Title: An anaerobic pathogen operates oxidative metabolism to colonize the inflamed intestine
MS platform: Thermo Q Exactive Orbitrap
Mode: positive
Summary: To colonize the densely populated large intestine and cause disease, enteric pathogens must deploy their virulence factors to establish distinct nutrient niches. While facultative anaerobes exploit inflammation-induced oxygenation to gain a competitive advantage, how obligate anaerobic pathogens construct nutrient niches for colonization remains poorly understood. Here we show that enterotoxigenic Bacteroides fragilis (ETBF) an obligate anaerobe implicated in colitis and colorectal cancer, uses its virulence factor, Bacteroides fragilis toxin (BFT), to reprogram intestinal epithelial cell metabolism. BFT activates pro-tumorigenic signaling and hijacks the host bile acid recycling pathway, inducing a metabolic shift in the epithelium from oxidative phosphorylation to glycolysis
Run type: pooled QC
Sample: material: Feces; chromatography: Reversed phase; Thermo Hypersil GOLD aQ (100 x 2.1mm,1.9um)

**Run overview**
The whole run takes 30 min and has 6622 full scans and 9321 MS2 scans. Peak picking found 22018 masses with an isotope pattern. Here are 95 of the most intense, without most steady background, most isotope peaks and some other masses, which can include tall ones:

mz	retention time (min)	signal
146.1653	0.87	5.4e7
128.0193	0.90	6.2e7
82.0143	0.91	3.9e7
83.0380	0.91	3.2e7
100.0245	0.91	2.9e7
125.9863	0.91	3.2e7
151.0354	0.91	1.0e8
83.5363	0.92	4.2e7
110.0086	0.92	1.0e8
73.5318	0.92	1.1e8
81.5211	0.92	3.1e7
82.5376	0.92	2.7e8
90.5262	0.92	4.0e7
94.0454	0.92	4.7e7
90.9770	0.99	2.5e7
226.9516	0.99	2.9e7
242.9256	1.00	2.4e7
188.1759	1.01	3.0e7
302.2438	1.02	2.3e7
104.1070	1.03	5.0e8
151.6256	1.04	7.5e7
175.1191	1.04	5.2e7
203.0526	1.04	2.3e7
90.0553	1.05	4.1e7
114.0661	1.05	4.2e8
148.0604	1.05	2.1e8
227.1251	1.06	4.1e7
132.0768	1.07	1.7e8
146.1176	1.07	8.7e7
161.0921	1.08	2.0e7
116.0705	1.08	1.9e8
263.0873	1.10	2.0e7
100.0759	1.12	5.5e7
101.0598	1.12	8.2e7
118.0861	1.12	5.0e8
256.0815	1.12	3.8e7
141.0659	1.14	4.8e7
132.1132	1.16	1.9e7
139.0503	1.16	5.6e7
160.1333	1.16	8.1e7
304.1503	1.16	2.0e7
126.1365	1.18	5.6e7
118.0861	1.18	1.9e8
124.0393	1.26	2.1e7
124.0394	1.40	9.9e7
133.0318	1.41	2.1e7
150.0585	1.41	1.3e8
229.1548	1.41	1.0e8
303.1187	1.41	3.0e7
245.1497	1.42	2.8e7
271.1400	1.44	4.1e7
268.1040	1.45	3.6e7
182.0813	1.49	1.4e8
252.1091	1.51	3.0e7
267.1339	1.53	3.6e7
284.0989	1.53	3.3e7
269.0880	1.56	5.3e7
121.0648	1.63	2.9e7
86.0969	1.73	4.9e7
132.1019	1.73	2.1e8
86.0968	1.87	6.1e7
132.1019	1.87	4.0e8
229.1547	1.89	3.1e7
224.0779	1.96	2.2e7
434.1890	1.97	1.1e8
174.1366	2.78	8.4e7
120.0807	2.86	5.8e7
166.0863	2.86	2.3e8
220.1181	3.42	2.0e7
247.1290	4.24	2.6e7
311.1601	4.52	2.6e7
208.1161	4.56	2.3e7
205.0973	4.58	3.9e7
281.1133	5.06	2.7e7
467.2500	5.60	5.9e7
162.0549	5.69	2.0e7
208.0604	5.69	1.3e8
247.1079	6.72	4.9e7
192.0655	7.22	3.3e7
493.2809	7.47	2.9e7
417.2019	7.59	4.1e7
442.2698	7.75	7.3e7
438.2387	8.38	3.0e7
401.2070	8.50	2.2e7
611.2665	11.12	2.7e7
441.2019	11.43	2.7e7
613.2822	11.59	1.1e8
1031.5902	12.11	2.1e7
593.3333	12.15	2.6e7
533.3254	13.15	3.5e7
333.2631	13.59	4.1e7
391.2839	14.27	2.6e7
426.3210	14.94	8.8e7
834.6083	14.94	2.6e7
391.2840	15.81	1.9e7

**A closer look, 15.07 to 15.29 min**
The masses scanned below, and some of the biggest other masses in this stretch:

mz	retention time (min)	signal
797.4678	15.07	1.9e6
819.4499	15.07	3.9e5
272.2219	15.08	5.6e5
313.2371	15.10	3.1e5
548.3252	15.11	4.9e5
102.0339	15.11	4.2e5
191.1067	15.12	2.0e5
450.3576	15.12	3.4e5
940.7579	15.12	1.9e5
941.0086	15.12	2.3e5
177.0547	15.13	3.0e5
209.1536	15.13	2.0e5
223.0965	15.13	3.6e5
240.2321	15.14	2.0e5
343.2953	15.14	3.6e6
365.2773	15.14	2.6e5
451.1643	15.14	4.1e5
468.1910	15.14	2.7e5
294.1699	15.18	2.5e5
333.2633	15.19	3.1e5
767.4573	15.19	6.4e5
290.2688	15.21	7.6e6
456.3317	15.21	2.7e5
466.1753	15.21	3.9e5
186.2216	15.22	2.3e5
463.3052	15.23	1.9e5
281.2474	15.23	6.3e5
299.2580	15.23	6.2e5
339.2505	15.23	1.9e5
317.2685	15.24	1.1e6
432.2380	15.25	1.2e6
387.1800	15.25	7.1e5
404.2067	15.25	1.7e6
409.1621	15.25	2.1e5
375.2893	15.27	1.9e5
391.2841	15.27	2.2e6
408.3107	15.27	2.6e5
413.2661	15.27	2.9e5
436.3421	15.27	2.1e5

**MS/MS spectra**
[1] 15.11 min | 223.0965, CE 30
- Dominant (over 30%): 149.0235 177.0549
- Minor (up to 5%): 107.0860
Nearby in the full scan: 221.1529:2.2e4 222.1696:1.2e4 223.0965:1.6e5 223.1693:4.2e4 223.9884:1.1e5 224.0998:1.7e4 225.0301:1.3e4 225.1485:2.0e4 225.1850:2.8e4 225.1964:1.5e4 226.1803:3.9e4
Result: Likely Diethyl phthalate, CCOC(=O)c1ccccc1C(=O)OCC (C12H14O4, [M+H]+). Estimated probability 0.85.
Chance of each structure for C12H14O4 [M+H]+:
- Diethyl phthalate, CCOC(=O)c1ccccc1C(=O)OCC (0.85)
- not listed (0.15)
Annotated peaks:
- 149.0235 C8H5O3+ (loss of C4H10O)
- 177.0549 C10H9O3+ (loss of C2H6O)

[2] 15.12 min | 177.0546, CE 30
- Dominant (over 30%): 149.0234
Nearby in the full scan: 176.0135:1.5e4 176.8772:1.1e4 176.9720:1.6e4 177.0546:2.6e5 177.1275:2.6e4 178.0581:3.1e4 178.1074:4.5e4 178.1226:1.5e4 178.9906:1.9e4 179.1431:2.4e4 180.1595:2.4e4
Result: Appears at about the same time as scan 1, whose fragments include this mass, so it may be a piece broken off in the ion source. Without that clue: Ion formula probably C10H9O3+. Possibly formed in the source. Estimated probability 0.85.
Annotated peaks:
- 149.0234 C8H5O3+ (loss of C2H4)

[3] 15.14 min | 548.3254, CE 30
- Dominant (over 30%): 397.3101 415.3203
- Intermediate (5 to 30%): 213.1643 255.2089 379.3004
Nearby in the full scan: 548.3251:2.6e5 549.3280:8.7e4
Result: Likely formula C27H46O8S ([M+NH4]+, ion C27H50NO8S+).

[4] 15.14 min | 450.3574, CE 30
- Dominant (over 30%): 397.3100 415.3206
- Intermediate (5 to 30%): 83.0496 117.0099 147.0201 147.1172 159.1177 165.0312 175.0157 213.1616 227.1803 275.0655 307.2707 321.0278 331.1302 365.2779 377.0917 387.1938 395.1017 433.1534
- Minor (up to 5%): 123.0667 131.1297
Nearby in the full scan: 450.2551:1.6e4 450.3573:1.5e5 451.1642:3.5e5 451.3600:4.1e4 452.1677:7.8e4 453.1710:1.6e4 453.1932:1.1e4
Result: Likely formula C27H44O4 ([M+NH4]+, ion C27H48NO4+). Estimated probability 0.85. Likely class: Steroids and steroid derivatives.
Annotated peaks:
- 83.0496 C5H7O+
- 147.1172 C11H15+
- 159.1177 C12H15+
- 227.1803 C17H23+
- 397.3100 C27H41O2+ (loss of 2 H2O + NH3)
- 415.3206 C27H43O3+ (loss of H2O + NH3)

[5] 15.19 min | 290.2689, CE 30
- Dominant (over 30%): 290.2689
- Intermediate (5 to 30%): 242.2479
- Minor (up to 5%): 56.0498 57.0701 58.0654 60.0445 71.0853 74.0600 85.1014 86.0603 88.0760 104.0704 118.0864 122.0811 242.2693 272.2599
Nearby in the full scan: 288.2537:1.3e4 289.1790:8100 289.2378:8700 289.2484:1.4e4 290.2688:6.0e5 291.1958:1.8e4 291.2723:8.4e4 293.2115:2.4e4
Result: Ion formula C16H36NO3+; adduct and structure open. Estimated probability 0.99. Likely class: Organonitrogen compounds.
Annotated peaks:
- 56.0498 C3H6N+
- 57.0701 C4H9+
- 58.0654 C3H8N+
- 71.0853 C5H11+
- 74.0600 C3H8NO+
- 88.0760 C4H10NO+
- 118.0864 C5H12NO2+ (loss of C11H24O)
- 122.0811 C4H12NO3+ (loss of C12H24)
- 242.2479 C15H32NO+ (loss of CH4O2)
- 290.2689 C16H36NO3+ precursor

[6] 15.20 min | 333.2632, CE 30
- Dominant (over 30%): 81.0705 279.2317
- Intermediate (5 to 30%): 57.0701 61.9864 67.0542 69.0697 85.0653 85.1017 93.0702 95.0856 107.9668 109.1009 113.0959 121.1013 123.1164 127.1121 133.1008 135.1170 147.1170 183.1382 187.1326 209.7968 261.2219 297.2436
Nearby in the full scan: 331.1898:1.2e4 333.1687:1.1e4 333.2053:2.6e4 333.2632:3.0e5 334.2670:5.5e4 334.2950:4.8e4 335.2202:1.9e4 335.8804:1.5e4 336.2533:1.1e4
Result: Likely formula C18H36O5 ([M+H]+, ion C18H37O5+). Estimated probability 0.93. Likely class: Fatty Acyls.
Chance of each structure for C18H36O5 [M+H]+:
- 9,11,12-trihydroxyoctadecanoic acid, CCCCCCC(O)C(O)CC(O)CCCCCCCC(=O)O (0.09)
- 10,11,12-trihydroxyoctadecanoic acid, CCCCCCC(O)C(O)C(O)CCCCCCCCC(=O)O (0.06)
- 9,10,12-trihydroxyoctadecanoic acid, CCCCCCC(O)CC(O)C(O)CCCCCCCC(=O)O (0.05)
- not listed (0.80)
Annotated peaks:
- 57.0701 C4H9+
- 67.0542 C5H7+
- 69.0697 C5H9+
- 81.0705 C6H9+
- 85.0653 C5H9O+
- 85.1017 C6H13+
- 93.0702 C7H9+
- 95.0856 C7H11+
- 109.1009 C8H13+
- 113.0959 C7H13O+
- 121.1013 C9H13+
- 123.1164 C9H15+
- 127.1121 C8H15O+
- 133.1008 C10H13+
- 135.1170 C10H15+
- 147.1170 C11H15+
- 183.1382 C11H19O2+
- 187.1326 C10H19O3+ (loss of C8H18O2)
- 261.2219 C18H29O+
- 279.2317 C18H31O2+ (loss of 3 H2O)
- 297.2436 C18H33O3+ (loss of 2 H2O)

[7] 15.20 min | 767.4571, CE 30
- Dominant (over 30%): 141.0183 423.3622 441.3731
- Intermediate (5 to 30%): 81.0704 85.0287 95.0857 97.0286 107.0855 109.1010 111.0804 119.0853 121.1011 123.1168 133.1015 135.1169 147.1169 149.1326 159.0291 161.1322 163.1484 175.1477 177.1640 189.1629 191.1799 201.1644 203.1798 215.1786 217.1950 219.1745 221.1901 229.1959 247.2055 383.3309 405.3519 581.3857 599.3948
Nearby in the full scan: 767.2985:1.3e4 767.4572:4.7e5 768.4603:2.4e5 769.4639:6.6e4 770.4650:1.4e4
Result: [M+H]+ of C41H66O13; probably Soyasaponin IV, CC1(C)CC(O)C2(C)CCC3(C)C(=CCC4C5(C)CCC(OC6OC(C(=O)O)C(O)C(O)C6OC6OCC(O)C(O)C6O)C(C)(CO)C5CCC43C)C2C1 or a near isomer. Estimated probability 0.81.
Chance of each structure for C41H66O13 [M+H]+:
- Soyasaponin IV, CC1(C)CC(O)C2(C)CCC3(C)C(=CCC4C5(C)CCC(OC6OC(C(=O)O)C(O)C(O)C6OC6OCC(O)C(O)C6O)C(C)(CO)C5CCC43C)C2C1 (0.30)
- CC1(C)CC(O)C2(C)CCC3(C)C(=CCC4C5(C)CCC(OC6OC(C(=O)O)C(O)C(O)C6OC6OC(CO)C(O)C6O)C(C)(CO)C5CCC43C)C2C1 (0.05)
- not listed (0.65)
Annotated peaks:
- 81.0704 C6H9+
- 85.0287 C4H5O2+
- 95.0857 C7H11+
- 97.0286 C5H5O2+
- 107.0855 C8H11+
- 109.1010 C8H13+
- 111.0804 C7H11O+
- 119.0853 C9H11+
- 121.1011 C9H13+
- 123.1168 C9H15+
- 133.1015 C10H13+
- 135.1169 C10H15+
- 141.0183 C6H5O4+
- 147.1169 C11H15+
- 149.1326 C11H17+
- 159.0291 C6H7O5+
- 161.1322 C12H17+
- 163.1484 C12H19+
- 175.1477 C13H19+
- 177.1640 C13H21+
- 191.1799 C14H23+
- 201.1644 C15H21+
- 203.1798 C15H23+
- 215.1786 C16H23+
- 217.1950 C16H25+
- 219.1745 C15H23O+
- 221.1901 C15H25O+
- 229.1959 C17H25+
- 247.2055 C17H27O+
- 383.3309 C27H43O+
- 405.3519 C30H45+
- 423.3622 C30H47O+
- 441.3731 C30H49O2+
- 599.3948 C36H55O7+ (loss of C5H12O6)

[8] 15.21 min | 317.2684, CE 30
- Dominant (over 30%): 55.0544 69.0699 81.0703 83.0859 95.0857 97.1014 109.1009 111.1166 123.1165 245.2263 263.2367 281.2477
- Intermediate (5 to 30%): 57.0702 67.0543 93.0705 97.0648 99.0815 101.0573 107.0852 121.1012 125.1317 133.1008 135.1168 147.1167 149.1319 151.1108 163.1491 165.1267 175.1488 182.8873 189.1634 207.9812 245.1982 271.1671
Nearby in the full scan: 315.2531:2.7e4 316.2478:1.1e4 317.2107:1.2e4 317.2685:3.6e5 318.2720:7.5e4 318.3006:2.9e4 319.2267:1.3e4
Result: Likely formula C18H36O4 ([M+H]+, ion C18H37O4+). Estimated probability 0.94. Likely class: Fatty Acyls.
Annotated peaks:
- 55.0544 C4H7+
- 57.0702 C4H9+
- 67.0543 C5H7+
- 69.0699 C5H9+
- 81.0703 C6H9+
- 83.0859 C6H11+
- 93.0705 C7H9+
- 95.0857 C7H11+
- 97.0648 C6H9O+
- 97.1014 C7H13+
- 107.0852 C8H11+
- 109.1009 C8H13+
- 111.1166 C8H15+
- 121.1012 C9H13+
- 123.1165 C9H15+
- 125.1317 C9H17+ (loss of C9H20O4)
- 133.1008 C10H13+
- 135.1168 C10H15+
- 147.1167 C11H15+
- 149.1319 C11H17+
- 163.1491 C12H19+
- 165.1267 C11H17O+
- 245.2263 C18H29+
- 263.2367 C18H31O+ (loss of 3 H2O)
- 281.2477 C18H33O2+ (loss of 2 H2O)

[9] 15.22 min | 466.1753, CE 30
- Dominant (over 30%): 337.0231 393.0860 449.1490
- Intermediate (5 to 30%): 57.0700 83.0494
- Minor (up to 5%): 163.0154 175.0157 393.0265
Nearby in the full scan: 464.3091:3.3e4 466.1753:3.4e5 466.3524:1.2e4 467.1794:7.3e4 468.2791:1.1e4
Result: Losses from the precursor: NH3 to 449.1490. Formula candidates: C19H34NO8P2+, score 0.52; C24H30NNaO5P+, score 0.09. The first would be C19H30O8P2 as [M+NH4]+. If C19H34NO8P2+: fragments: 449.1490 C19H31O8P2+, 393.0860 C15H23O8P2+, 337.0231 C11H15O8P2+, 83.0494 C5H7O+, 57.0700 C4H9+. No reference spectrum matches.

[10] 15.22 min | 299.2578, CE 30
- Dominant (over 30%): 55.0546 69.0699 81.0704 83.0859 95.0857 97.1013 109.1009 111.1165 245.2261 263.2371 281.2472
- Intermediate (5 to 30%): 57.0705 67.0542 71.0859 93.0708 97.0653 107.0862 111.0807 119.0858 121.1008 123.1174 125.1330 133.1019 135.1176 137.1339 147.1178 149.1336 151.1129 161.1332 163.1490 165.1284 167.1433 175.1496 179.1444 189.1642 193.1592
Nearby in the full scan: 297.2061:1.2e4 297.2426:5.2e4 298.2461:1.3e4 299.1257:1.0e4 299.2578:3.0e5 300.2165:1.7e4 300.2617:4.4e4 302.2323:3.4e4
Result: Elutes with scan 8, and together they fit one molecule, C18H36O4, as [M+H]+ there and [M+H-H2O]+ here. That would make the ion C18H35O3+.
Annotated peaks:
- 55.0546 C4H7+
- 57.0705 C4H9+
- 67.0542 C5H7+
- 69.0699 C5H9+
- 71.0859 C5H11+
- 81.0704 C6H9+
- 83.0859 C6H11+
- 93.0708 C7H9+
- 95.0857 C7H11+
- 97.0653 C6H9O+
- 97.1013 C7H13+
- 107.0862 C8H11+
- 109.1009 C8H13+ (loss of C10H22O3)
- 111.0807 C7H11O+ (loss of C11H24O2)
- 111.1165 C8H15+ (loss of C10H20O3)
- 119.0858 C9H11+
- 121.1008 C9H13+
- 123.1174 C9H15+ (loss of C9H20O3)
- 125.1330 C9H17+ (loss of C9H18O3)
- 133.1019 C10H13+
- 135.1176 C10H15+
- 147.1178 C11H15+
- 161.1332 C12H17+
- 163.1490 C12H19+
- 167.1433 C11H19O+ (loss of C7H16O2)
- 245.2261 C18H29+ (loss of 3 H2O)
- 263.2371 C18H31O+ (loss of 2 H2O)
- 281.2472 C18H33O2+ (loss of H2O)

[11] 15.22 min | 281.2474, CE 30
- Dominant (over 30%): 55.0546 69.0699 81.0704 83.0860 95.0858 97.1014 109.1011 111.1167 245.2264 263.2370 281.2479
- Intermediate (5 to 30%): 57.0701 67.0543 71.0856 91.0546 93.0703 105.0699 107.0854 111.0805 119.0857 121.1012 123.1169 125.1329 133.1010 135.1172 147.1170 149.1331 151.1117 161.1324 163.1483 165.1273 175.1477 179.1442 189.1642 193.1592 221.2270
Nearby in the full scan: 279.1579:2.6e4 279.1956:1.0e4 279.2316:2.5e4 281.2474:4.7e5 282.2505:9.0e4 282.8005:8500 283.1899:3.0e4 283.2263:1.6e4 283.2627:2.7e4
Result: Appears at about the same time as scan 8, and together they fit one molecule, C18H36O4, as [M+H]+ there and [M+H-2H2O]+ here. That would make the ion C18H33O2+.
Annotated peaks:
- 55.0546 C4H7+
- 57.0701 C4H9+
- 67.0543 C5H7+
- 69.0699 C5H9+
- 71.0856 C5H11+
- 81.0704 C6H9+
- 83.0860 C6H11+ (loss of C12H22O2)
- 91.0546 C7H7+
- 93.0703 C7H9+ (loss of C11H24O2)
- 95.0858 C7H11+ (loss of C11H22O2)
- 97.1014 C7H13+ (loss of C11H20O2)
- 105.0699 C8H9+
- 107.0854 C8H11+ (loss of C10H22O2)
- 109.1011 C8H13+ (loss of C10H20O2)
- 111.0805 C7H11O+ (loss of C11H22O)
- 111.1167 C8H15+ (loss of C10H18O2)
- 119.0857 C9H11+
- 121.1012 C9H13+ (loss of C9H20O2)
- 123.1169 C9H15+ (loss of C9H18O2)
- 125.1329 C9H17+ (loss of C9H16O2)
- 133.1010 C10H13+
- 135.1172 C10H15+ (loss of C8H18O2)
- 147.1170 C11H15+
- 149.1331 C11H17+ (loss of C7H16O2)
- 151.1117 C10H15O+ (loss of C8H18O)
- 163.1483 C12H19+ (loss of C6H14O2)
- 165.1273 C11H17O+ (loss of C7H16O)
- 193.1592 C13H21O+ (loss of C5H12O)
- 221.2270 C16H29+ (loss of C2H4O2)
- 245.2264 C18H29+ (loss of 2 H2O)
- 263.2370 C18H31O+ (loss of H2O)
- 281.2479 C18H33O2+ precursor

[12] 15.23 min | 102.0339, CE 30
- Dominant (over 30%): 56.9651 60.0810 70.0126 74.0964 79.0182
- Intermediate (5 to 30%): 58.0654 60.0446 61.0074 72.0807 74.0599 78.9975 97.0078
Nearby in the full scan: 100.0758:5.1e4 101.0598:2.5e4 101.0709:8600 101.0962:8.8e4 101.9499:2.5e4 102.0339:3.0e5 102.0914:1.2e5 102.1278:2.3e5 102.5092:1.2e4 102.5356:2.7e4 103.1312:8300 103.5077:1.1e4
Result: No formula scored well. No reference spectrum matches. The spectrum may be mixed.

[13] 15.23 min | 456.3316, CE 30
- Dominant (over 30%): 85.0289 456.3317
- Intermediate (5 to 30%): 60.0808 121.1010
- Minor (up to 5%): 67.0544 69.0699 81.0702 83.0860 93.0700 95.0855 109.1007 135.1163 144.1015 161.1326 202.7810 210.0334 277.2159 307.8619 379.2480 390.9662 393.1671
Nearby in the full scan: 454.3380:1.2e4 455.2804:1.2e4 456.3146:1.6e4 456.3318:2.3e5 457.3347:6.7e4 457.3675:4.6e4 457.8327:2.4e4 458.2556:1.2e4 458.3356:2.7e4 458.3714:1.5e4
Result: Lipid: CAR 18:2;O2 (C25H45NO6, [M+H]+). Only the carbons, unsaturation and extra oxygens of the chain are known.
Annotated peaks:
- 60.0808 C3H10N+
- 67.0544 C5H7+
- 69.0699 C5H9+
- 81.0702 C6H9+
- 83.0860 C6H11+
- 85.0289 C4H5O2+
- 93.0700 C7H9+
- 95.0855 C7H11+
- 109.1007 C8H13+
- 121.1010 C9H13+
- 135.1163 C10H15+
- 144.1015 C7H14NO2+
- 161.1326 C12H17+
- 277.2159 C18H29O2+ (loss of C7H17NO4)
- 379.2480 C22H35O5+
- 456.3317 C25H46NO6+ precursor

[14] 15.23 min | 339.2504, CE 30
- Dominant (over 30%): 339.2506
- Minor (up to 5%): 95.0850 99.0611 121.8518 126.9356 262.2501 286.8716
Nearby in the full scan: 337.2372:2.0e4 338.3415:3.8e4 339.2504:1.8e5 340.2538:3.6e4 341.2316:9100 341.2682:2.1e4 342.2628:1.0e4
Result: Appears at about the same time as scan 8, and the two masses fit one molecule, C18H36O4, as [M+H]+ there and [M+Na]+ here. That would make the ion C18H36NaO4+.

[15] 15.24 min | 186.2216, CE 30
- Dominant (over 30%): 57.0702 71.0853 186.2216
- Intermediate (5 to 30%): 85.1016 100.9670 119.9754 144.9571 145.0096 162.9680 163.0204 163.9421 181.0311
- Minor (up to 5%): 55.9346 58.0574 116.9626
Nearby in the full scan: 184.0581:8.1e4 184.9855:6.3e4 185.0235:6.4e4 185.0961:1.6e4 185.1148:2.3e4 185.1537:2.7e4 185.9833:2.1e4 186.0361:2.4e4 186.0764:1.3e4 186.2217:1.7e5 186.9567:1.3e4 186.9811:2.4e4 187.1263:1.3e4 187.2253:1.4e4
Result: Ion formula C12H28N+; adduct and structure open.

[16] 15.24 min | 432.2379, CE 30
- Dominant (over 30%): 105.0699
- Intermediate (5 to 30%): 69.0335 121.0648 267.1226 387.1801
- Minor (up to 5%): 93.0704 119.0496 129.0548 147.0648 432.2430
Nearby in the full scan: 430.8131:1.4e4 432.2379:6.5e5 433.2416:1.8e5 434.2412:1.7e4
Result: Ion formula probably C24H34NO6+. Estimated probability 0.85.
Annotated peaks:
- 69.0335 C4H5O+
- 105.0699 C8H9+
- 121.0648 C8H9O+
- 147.0648 C6H11O4+
- 267.1226 C14H19O5+ (loss of C10H15NO)
- 387.1801 C22H27O6+ (loss of C2H7N)
- 432.2430 C24H34NO6+ precursor

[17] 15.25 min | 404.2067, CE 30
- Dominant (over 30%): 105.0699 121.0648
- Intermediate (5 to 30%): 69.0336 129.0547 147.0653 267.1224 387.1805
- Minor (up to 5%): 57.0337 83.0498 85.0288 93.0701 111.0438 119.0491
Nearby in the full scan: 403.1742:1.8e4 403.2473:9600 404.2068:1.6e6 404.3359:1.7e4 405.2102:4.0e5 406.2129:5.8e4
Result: Likely formula C22H26O6 ([M+NH4]+, ion C22H30NO6+). Estimated probability 0.98.
Chance of each structure for C22H26O6 [M+NH4]+:
- Cc1ccc(C2OC3COC(c4ccc(C)cc4)OC3C(C(O)CO)O2)cc1 (0.47)
- Cc1ccc(C2OCC(C(O)C(O)C3COC(c4ccc(C)cc4)O3)O2)cc1 (0.09)
- Cc1ccccc1C1OC2COC(c3ccccc3C)OC2C(C(O)CO)O1 (0.04)
- Cc1ccc(C2OCC(C3OC(c4ccc(C)cc4)OC3C(O)CO)O2)cc1 (0.03)
- not listed (0.37)
Annotated peaks:
- 69.0336 C4H5O+
- 93.0701 C7H9+
- 105.0699 C8H9+
- 121.0648 C8H9O+
- 129.0547 C6H9O3+
- 147.0653 C6H11O4+
- 267.1224 C14H19O5+ (loss of C8H11NO)
- 387.1805 C22H27O6+ (loss of NH3)

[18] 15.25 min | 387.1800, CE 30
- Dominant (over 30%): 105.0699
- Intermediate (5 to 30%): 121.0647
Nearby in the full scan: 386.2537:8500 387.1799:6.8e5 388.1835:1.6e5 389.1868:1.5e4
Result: Appears at about the same time as scan 17, and the two masses fit one molecule, C22H26O6, as [M+NH4]+ there and [M+H]+ here. So this ion is probably C22H27O6+.
Annotated peaks:
- 105.0699 C8H9+
- 121.0647 C8H9O+

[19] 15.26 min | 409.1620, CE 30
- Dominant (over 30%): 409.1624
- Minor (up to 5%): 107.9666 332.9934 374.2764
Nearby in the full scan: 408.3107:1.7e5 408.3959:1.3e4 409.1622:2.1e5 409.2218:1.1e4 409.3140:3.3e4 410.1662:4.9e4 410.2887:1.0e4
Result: Elutes with scan 17, and the two masses fit one molecule, C22H26O6, as [M+NH4]+ there and [M+Na]+ here. The ion is then C22H26NaO6+.

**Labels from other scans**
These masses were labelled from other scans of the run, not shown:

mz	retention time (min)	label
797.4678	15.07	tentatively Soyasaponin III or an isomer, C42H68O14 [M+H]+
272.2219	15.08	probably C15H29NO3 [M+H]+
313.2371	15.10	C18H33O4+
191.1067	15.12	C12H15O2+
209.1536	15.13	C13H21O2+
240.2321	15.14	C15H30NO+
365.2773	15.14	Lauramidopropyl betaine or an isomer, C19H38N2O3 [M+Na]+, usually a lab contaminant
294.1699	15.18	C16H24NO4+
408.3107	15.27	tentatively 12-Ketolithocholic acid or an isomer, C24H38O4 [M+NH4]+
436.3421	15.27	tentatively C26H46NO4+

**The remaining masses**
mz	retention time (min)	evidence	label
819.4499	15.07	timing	probably [M+Na]+ of the molecule that gives 797.4678 (tentatively Soyasaponin III or an isomer)
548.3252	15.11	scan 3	probably C27H46O8S [M+NH4]+
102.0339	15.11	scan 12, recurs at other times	unknown (perhaps background, or a peak's tail)
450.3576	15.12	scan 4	probably C27H44O4 [M+NH4]+
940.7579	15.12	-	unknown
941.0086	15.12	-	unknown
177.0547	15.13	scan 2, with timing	C10H9O3+, probably an in-source fragment of the molecule that gives 223.0965 (likely Diethyl phthalate), usually a lab contaminant
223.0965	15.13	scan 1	likely Diethyl phthalate, C12H14O4 [M+H]+, usually a lab contaminant
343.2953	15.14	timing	probably [M+H]+ of the molecule that gives 365.2773 (Lauramidopropyl betaine or an isomer), usually a lab contaminant
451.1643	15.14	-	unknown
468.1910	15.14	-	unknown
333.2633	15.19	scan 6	probably C18H36O5 [M+H]+
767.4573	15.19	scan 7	likely Soyasaponin IV or an isomer, C41H66O13 [M+H]+
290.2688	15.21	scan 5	C16H36NO3+
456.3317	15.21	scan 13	CAR 18:2;O2, C25H45NO6 [M+H]+
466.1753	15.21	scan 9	unknown
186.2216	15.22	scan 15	probably C12H28N+
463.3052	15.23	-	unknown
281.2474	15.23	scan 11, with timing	probably [M+H-2H2O]+ of the molecule that gives 317.2685 (C18H36O4)
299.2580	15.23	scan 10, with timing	probably [M+H-H2O]+ of the molecule that gives 317.2685 (C18H36O4)
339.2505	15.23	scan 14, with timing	probably [M+Na]+ of the molecule that gives 317.2685 (C18H36O4)
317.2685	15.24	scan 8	probably C18H36O4 [M+H]+
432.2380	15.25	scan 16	tentatively C24H34NO6+
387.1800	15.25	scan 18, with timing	probably [M+H]+ of the molecule that gives 404.2067 (C22H26O6)
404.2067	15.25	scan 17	probably C22H26O6 [M+NH4]+
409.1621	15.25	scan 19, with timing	probably [M+Na]+ of the molecule that gives 404.2067 (C22H26O6)
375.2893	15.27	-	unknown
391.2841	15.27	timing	probably [M+H]+ of the molecule that gives 408.3107 (tentatively 12-Ketolithocholic acid or an isomer)
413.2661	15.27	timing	probably [M+Na]+ of the molecule that gives 408.3107 (tentatively 12-Ketolithocholic acid or an isomer)

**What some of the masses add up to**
- At 15.07 min, 2 masses probably come from one molecule, tentatively Soyasaponin III or an isomer (C42H68O14): 797.4678 [M+H]+ and 819.4499 [M+Na]+.
- At 15.13 min, 2 masses probably come from one molecule, likely Diethyl phthalate (C12H14O4), usually a lab contaminant: 223.0965 [M+H]+ and 177.0547 fragment.
- At 15.14 min, 2 masses probably come from one molecule, Lauramidopropyl betaine or an isomer (C19H38N2O3), usually a lab contaminant: 365.2773 [M+Na]+ and 343.2953 [M+H]+.
- At 15.24 min, 4 masses probably come from one molecule, C18H36O4: 317.2685 [M+H]+, 339.2505 [M+Na]+, 299.2580 [M+H-H2O]+ and 281.2474 [M+H-2H2O]+.
- At 15.25 min, 3 masses probably come from one molecule, C22H26O6: 404.2067 [M+NH4]+, 387.1800 [M+H]+ and 409.1621 [M+Na]+.
- At 15.27 min, 3 masses probably come from one molecule, tentatively 12-Ketolithocholic acid or an isomer (C24H38O4): 408.3107 [M+NH4]+, 391.2841 [M+H]+ and 413.2661 [M+Na]+.